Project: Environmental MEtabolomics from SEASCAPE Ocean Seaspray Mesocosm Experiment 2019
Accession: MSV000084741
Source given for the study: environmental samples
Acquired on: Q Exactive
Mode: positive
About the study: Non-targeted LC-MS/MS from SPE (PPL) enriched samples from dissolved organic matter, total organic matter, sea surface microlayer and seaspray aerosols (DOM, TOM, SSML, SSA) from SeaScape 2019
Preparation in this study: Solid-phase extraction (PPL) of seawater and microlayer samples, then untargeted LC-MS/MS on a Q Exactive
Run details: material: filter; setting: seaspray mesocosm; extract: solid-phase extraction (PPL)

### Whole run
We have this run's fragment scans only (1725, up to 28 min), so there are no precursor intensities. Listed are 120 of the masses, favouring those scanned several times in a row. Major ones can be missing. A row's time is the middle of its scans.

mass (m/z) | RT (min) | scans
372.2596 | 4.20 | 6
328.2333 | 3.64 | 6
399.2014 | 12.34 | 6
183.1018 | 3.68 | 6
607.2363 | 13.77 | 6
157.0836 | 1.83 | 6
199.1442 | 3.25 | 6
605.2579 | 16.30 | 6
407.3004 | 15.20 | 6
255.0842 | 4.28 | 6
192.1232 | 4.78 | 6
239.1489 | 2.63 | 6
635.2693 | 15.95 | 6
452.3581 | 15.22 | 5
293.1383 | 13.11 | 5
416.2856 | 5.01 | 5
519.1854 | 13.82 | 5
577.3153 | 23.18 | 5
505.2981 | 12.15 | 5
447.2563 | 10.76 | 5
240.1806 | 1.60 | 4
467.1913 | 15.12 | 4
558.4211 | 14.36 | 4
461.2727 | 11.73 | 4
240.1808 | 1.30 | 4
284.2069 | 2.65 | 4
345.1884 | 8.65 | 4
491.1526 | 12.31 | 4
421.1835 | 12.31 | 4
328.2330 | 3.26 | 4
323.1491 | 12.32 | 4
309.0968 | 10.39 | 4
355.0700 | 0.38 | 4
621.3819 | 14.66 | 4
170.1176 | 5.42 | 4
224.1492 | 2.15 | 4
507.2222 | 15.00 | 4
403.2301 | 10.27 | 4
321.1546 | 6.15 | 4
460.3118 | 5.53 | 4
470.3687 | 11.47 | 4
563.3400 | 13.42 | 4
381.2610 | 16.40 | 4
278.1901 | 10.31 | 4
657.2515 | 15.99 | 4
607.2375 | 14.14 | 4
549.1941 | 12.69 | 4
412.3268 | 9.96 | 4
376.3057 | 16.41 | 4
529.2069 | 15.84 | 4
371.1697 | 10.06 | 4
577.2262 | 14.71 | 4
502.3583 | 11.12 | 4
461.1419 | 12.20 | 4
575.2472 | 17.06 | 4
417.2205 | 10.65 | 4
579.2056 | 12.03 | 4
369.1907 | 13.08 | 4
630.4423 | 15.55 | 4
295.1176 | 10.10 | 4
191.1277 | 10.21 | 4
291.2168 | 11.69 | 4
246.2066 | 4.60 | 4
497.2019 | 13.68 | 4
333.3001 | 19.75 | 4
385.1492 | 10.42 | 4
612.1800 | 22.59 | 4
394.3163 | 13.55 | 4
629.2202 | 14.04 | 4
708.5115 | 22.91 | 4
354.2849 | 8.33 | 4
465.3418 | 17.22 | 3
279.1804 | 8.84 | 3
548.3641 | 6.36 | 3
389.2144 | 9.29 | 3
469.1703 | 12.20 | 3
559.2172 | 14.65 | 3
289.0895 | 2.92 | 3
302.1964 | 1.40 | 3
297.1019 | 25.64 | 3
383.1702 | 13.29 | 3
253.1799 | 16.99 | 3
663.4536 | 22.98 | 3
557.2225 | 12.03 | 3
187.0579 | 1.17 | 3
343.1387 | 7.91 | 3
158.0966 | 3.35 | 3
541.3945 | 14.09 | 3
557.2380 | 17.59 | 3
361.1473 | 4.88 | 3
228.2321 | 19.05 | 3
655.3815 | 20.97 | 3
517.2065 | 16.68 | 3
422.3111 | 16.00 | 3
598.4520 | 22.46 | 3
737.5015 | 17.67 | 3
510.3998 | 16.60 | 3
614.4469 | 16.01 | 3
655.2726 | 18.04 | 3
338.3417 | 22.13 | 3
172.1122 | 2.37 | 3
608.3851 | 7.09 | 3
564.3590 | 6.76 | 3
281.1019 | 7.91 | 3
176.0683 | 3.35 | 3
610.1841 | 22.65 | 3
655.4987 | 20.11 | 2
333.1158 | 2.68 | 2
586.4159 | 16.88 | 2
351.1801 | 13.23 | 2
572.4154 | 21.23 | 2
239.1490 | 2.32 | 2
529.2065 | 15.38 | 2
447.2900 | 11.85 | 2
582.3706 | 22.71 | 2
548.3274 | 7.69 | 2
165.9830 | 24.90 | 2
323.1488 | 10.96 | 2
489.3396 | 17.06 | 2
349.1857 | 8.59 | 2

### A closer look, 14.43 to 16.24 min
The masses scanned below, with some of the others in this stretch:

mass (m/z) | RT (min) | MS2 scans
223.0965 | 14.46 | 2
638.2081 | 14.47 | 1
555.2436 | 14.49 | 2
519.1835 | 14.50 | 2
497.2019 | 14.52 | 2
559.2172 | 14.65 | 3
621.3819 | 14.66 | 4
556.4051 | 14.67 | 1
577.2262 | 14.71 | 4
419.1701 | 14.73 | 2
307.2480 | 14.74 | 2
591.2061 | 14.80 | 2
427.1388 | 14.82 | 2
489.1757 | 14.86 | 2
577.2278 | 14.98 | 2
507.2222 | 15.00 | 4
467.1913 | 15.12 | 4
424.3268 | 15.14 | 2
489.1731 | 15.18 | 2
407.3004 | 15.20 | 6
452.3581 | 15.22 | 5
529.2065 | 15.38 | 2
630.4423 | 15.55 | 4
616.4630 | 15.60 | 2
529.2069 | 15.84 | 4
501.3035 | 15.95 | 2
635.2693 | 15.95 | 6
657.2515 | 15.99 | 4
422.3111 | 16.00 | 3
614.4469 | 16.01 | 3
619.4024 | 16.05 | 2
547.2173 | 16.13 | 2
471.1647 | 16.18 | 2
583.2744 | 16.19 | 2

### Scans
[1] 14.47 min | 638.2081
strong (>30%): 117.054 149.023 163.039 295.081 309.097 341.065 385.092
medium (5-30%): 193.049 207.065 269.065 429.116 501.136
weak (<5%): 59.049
Ion formula C29H36NO15+; adduct and structure open. Confidence 0.97.
Assigned peaks: 385.092: C20H17O8+; 341.065: C18H13O7+; 309.097: C15H17O7+; 295.081: C14H15O7+; 269.065: C12H13O7+; 207.065: C11H11O4+; 193.049: C10H9O4+; 163.039: C9H7O3+; 149.023: C8H5O3+; 117.054: C5H9O3+; 59.049: C3H7O+

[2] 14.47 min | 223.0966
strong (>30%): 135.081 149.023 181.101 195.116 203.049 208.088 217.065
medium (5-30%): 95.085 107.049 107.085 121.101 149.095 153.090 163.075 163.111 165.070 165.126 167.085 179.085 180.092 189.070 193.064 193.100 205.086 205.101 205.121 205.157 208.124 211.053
Likely formula C12H14O4 ([M+H]+, ion C12H15O4+).

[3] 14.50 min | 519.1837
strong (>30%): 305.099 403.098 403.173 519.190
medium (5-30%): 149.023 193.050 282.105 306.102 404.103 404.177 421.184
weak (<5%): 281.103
Likely formula C24H32O11 ([M+Na]+, ion C24H32NaO11+). Confidence 0.97. Class: Carboxylic acids and derivatives.
Assigned peaks: 519.190: C24H32NaO11+ (precursor); 403.173: C20H28NaO7+; 305.099: C14H18NaO6+; 281.103: C14H17O6+; 193.050: C10H9O4+; 149.023: C8H5O3+

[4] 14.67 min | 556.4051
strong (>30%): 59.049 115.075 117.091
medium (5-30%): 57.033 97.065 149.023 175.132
Likely formula C27H54O10 ([M+NH4]+, ion C27H58NO10+). Confidence 0.95. Class: Organooxygen compounds.
Assigned peaks: 175.132: C9H19O3+; 149.023: C8H5O3+; 117.091: C6H13O2+; 115.075: C6H11O2+; 97.065: C6H9O+; 59.049: C3H7O+; 57.033: C3H5O+
Structure candidates for C27H54O10 [M+NH4]+, most likely first: CC(O)COC(C)COC(C)COC(C)COC(C)COC(C)COC(C)COC(C)COCC1CO1 (in silico), p=11%; CC(CO)OCC(C)OCC(C)OCC(C)OCC(C)OCC(C)OCC(C)OCC(C)OCC1CO1 (in silico), p=3%; none of these, p=86%

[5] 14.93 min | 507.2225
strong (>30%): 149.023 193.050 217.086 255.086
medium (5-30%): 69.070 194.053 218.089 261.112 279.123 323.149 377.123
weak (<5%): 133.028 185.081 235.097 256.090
Tentative composition C26H35O10+. Confidence 0.75.
Assigned peaks: 377.123: C19H21O8+; 323.149: C17H23O6+; 279.123: C15H19O5+; 261.112: C15H17O4+; 255.086: C12H15O6+; 235.097: C13H15O4+; 217.086: C13H13O3+; 193.050: C10H9O4+; 185.081: C9H13O4+; 149.023: C8H5O3+; 133.028: C8H5O2+; 69.070: C5H9+

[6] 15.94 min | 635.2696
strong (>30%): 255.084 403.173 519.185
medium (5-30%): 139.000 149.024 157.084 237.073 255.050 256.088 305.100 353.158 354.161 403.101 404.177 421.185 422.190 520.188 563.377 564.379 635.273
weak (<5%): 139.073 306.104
Tentative composition C30H44NaO13+. Confidence 0.59.
Assigned peaks: 635.273: C30H44NaO13+ (precursor); 421.185: C22H29O8+; 403.173: C20H28NaO7+; 353.158: C16H26NaO7+; 305.100: C14H18NaO6+; 255.084: C10H16NaO6+; 255.050: C11H11O7+; 237.073: C10H14NaO5+; 157.084: C6H14NaO3+; 149.024: C8H5O3+; 139.073: C6H12NaO2+; 139.000: C4H4NaO4+

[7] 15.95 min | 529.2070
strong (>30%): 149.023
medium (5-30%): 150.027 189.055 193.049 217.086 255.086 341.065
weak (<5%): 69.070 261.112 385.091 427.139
Tentative composition C28H33O10+. Confidence 0.75.
Assigned peaks: 427.139: C23H23O8+; 385.091: C20H17O8+; 341.065: C18H13O7+; 261.112: C15H17O4+; 255.086: C12H15O6+; 217.086: C13H13O3+; 193.049: C10H9O4+; 189.055: C11H9O3+; 149.023: C8H5O3+; 69.070: C5H9+

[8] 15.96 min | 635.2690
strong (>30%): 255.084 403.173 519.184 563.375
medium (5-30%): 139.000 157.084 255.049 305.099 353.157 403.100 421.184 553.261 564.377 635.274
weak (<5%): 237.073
Tentative composition C30H44NaO13+. Confidence 0.59.
Assigned peaks: 635.274: C30H44NaO13+ (precursor); 553.261: C26H42NaO11+ (C4H2O2 lost); 519.184: C24H32NaO11+; 421.184: C20H30NaO8+; 403.173: C20H28NaO7+; 403.100: C18H20NaO9+; 353.157: C16H26NaO7+; 305.099: C14H18NaO6+; 255.084: C10H16NaO6+; 255.049: C11H11O7+; 237.073: C10H14NaO5+; 157.084: C6H14NaO3+; 139.000: C4H4NaO4+

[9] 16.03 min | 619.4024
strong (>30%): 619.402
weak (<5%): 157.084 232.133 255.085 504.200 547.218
Likely formula C30H60O11 ([M+Na]+, ion C30H60NaO11+). Confidence 0.89. Class: Organooxygen compounds. This ion alone may not settle the call.
Assigned peaks: 619.402: C30H60NaO11+ (precursor); 157.084: C6H14NaO3+

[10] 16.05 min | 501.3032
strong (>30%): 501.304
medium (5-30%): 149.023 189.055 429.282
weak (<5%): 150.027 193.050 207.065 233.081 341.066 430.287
Candidate ion formulas, none certain: C24H46NaO9+ 0.58; C30H45O4S+ 0.28. If right, neutral C24H46O9, [M+Na]+. Assuming C24H46NaO9+: fragments: 429.282 C21H42NaO7+, 233.081 C13H13O4+, 207.065 C11H11O4+, 193.050 C10H9O4+, 189.055 C11H9O3+, 149.023 C8H5O3+. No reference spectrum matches.

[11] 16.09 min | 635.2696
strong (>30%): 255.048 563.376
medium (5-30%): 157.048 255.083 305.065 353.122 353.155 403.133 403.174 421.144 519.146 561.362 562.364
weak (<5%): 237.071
Ion formula C32H43O13+; adduct and structure open. This ion alone may not settle the call. Much of the strong signal is not assigned to this ion.

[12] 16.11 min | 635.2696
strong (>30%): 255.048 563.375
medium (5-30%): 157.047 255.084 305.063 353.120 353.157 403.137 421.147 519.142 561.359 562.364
Ion formula C32H43O13+; adduct and structure open. This ion alone may not settle the call.

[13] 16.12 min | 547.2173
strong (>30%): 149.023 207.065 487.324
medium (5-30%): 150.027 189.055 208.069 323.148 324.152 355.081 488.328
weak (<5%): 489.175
Likely formula C28H34O11 ([M+H]+, ion C28H35O11+). This ion alone may not settle the call. Confidence 0.87.
Assigned peaks: 489.175: C25H29O10+ (C3H6O lost); 355.081: C19H15O7+; 323.148: C17H23O6+; 207.065: C11H11O4+; 189.055: C11H9O3+; 149.023: C8H5O3+

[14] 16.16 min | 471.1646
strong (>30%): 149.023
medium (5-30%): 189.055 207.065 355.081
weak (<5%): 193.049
Tentative composition C25H27O9+. Confidence 0.67.
Assigned peaks: 355.081: C19H15O7+; 207.065: C11H11O4+; 193.049: C10H9O4+; 189.055: C11H9O3+; 149.023: C8H5O3+

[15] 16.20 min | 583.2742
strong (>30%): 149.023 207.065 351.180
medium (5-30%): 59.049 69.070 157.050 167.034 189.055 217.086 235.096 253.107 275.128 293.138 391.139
Likely formula C29H42O12 ([M+H]+, ion C29H43O12+). This ion alone may not settle the call. Confidence 0.88.
Assigned peaks: 391.139: C20H23O8+; 351.180: C19H27O6+; 293.138: C16H21O5+; 275.128: C16H19O4+; 253.107: C13H17O5+; 235.096: C13H15O4+; 217.086: C13H13O3+; 207.065: C11H11O4+; 189.055: C11H9O3+; 167.034: C8H7O4+; 157.050: C7H9O4+; 149.023: C8H5O3+; 69.070: C5H9+; 59.049: C3H7O+

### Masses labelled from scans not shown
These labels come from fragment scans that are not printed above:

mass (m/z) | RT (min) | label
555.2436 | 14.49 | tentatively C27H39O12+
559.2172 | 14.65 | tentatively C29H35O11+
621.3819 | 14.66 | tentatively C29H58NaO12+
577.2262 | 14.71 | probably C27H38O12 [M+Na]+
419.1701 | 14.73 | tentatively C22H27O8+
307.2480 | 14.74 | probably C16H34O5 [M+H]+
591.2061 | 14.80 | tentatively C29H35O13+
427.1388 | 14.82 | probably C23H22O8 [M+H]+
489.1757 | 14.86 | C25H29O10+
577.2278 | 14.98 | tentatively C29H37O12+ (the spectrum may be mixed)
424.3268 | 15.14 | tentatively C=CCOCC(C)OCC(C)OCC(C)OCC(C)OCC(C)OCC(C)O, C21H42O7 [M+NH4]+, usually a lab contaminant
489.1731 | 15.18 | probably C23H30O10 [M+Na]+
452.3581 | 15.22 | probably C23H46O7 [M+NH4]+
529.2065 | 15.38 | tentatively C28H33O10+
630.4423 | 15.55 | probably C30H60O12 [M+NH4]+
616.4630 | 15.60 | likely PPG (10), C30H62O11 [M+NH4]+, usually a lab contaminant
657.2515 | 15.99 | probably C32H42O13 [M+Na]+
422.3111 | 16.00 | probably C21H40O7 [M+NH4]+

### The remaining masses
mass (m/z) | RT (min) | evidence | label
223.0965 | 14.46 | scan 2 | probably C12H14O4 [M+H]+
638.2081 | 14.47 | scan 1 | C29H36NO15+
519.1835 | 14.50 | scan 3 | probably C24H32O11 [M+Na]+
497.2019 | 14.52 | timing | probably [M+H]+ of the molecule that gives 519.1835 (C24H32O11)
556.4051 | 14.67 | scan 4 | probably C27H54O10 [M+NH4]+
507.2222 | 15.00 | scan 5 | tentatively C26H35O10+
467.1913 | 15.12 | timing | probably [M+H]+ of the molecule that gives 489.1731 (C23H30O10)
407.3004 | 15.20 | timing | probably [M+H]+ of the molecule that gives 424.3268 (tentatively C=CCOCC(C)OCC(C)OCC(C)OCC(C)OCC(C)OCC(C)O), usually a lab contaminant
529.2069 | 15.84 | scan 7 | tentatively C28H33O10+
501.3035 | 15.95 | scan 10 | no label
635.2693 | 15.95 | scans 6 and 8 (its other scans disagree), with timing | tentatively C30H44NaO13+, though it may just be [M+H]+ of the molecule that gives 657.2515 (C32H42O13)
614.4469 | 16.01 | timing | probably [M+NH4]+ of the molecule that gives 619.4024 (C30H60O11)
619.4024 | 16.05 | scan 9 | probably C30H60O11 [M+Na]+
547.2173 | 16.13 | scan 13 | probably C28H34O11 [M+H]+
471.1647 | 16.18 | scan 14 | tentatively C25H27O9+
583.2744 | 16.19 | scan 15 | probably C29H42O12 [M+H]+

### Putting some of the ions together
- At 14.50 min, 2 masses probably come from one molecule, C24H32O11: 519.1835 [M+Na]+ and 497.2019 [M+H]+.
- At 15.14 min, 2 masses probably come from one molecule, tentatively C=CCOCC(C)OCC(C)OCC(C)OCC(C)OCC(C)OCC(C)O (C21H42O7), usually a lab contaminant: 424.3268 [M+NH4]+ and 407.3004 [M+H]+.
- At 15.18 min, 2 masses probably come from one molecule, C23H30O10: 489.1731 [M+Na]+ and 467.1913 [M+H]+.
- At 16.05 min, 2 masses probably come from one molecule, C30H60O11: 619.4024 [M+Na]+ and 614.4469 [M+NH4]+.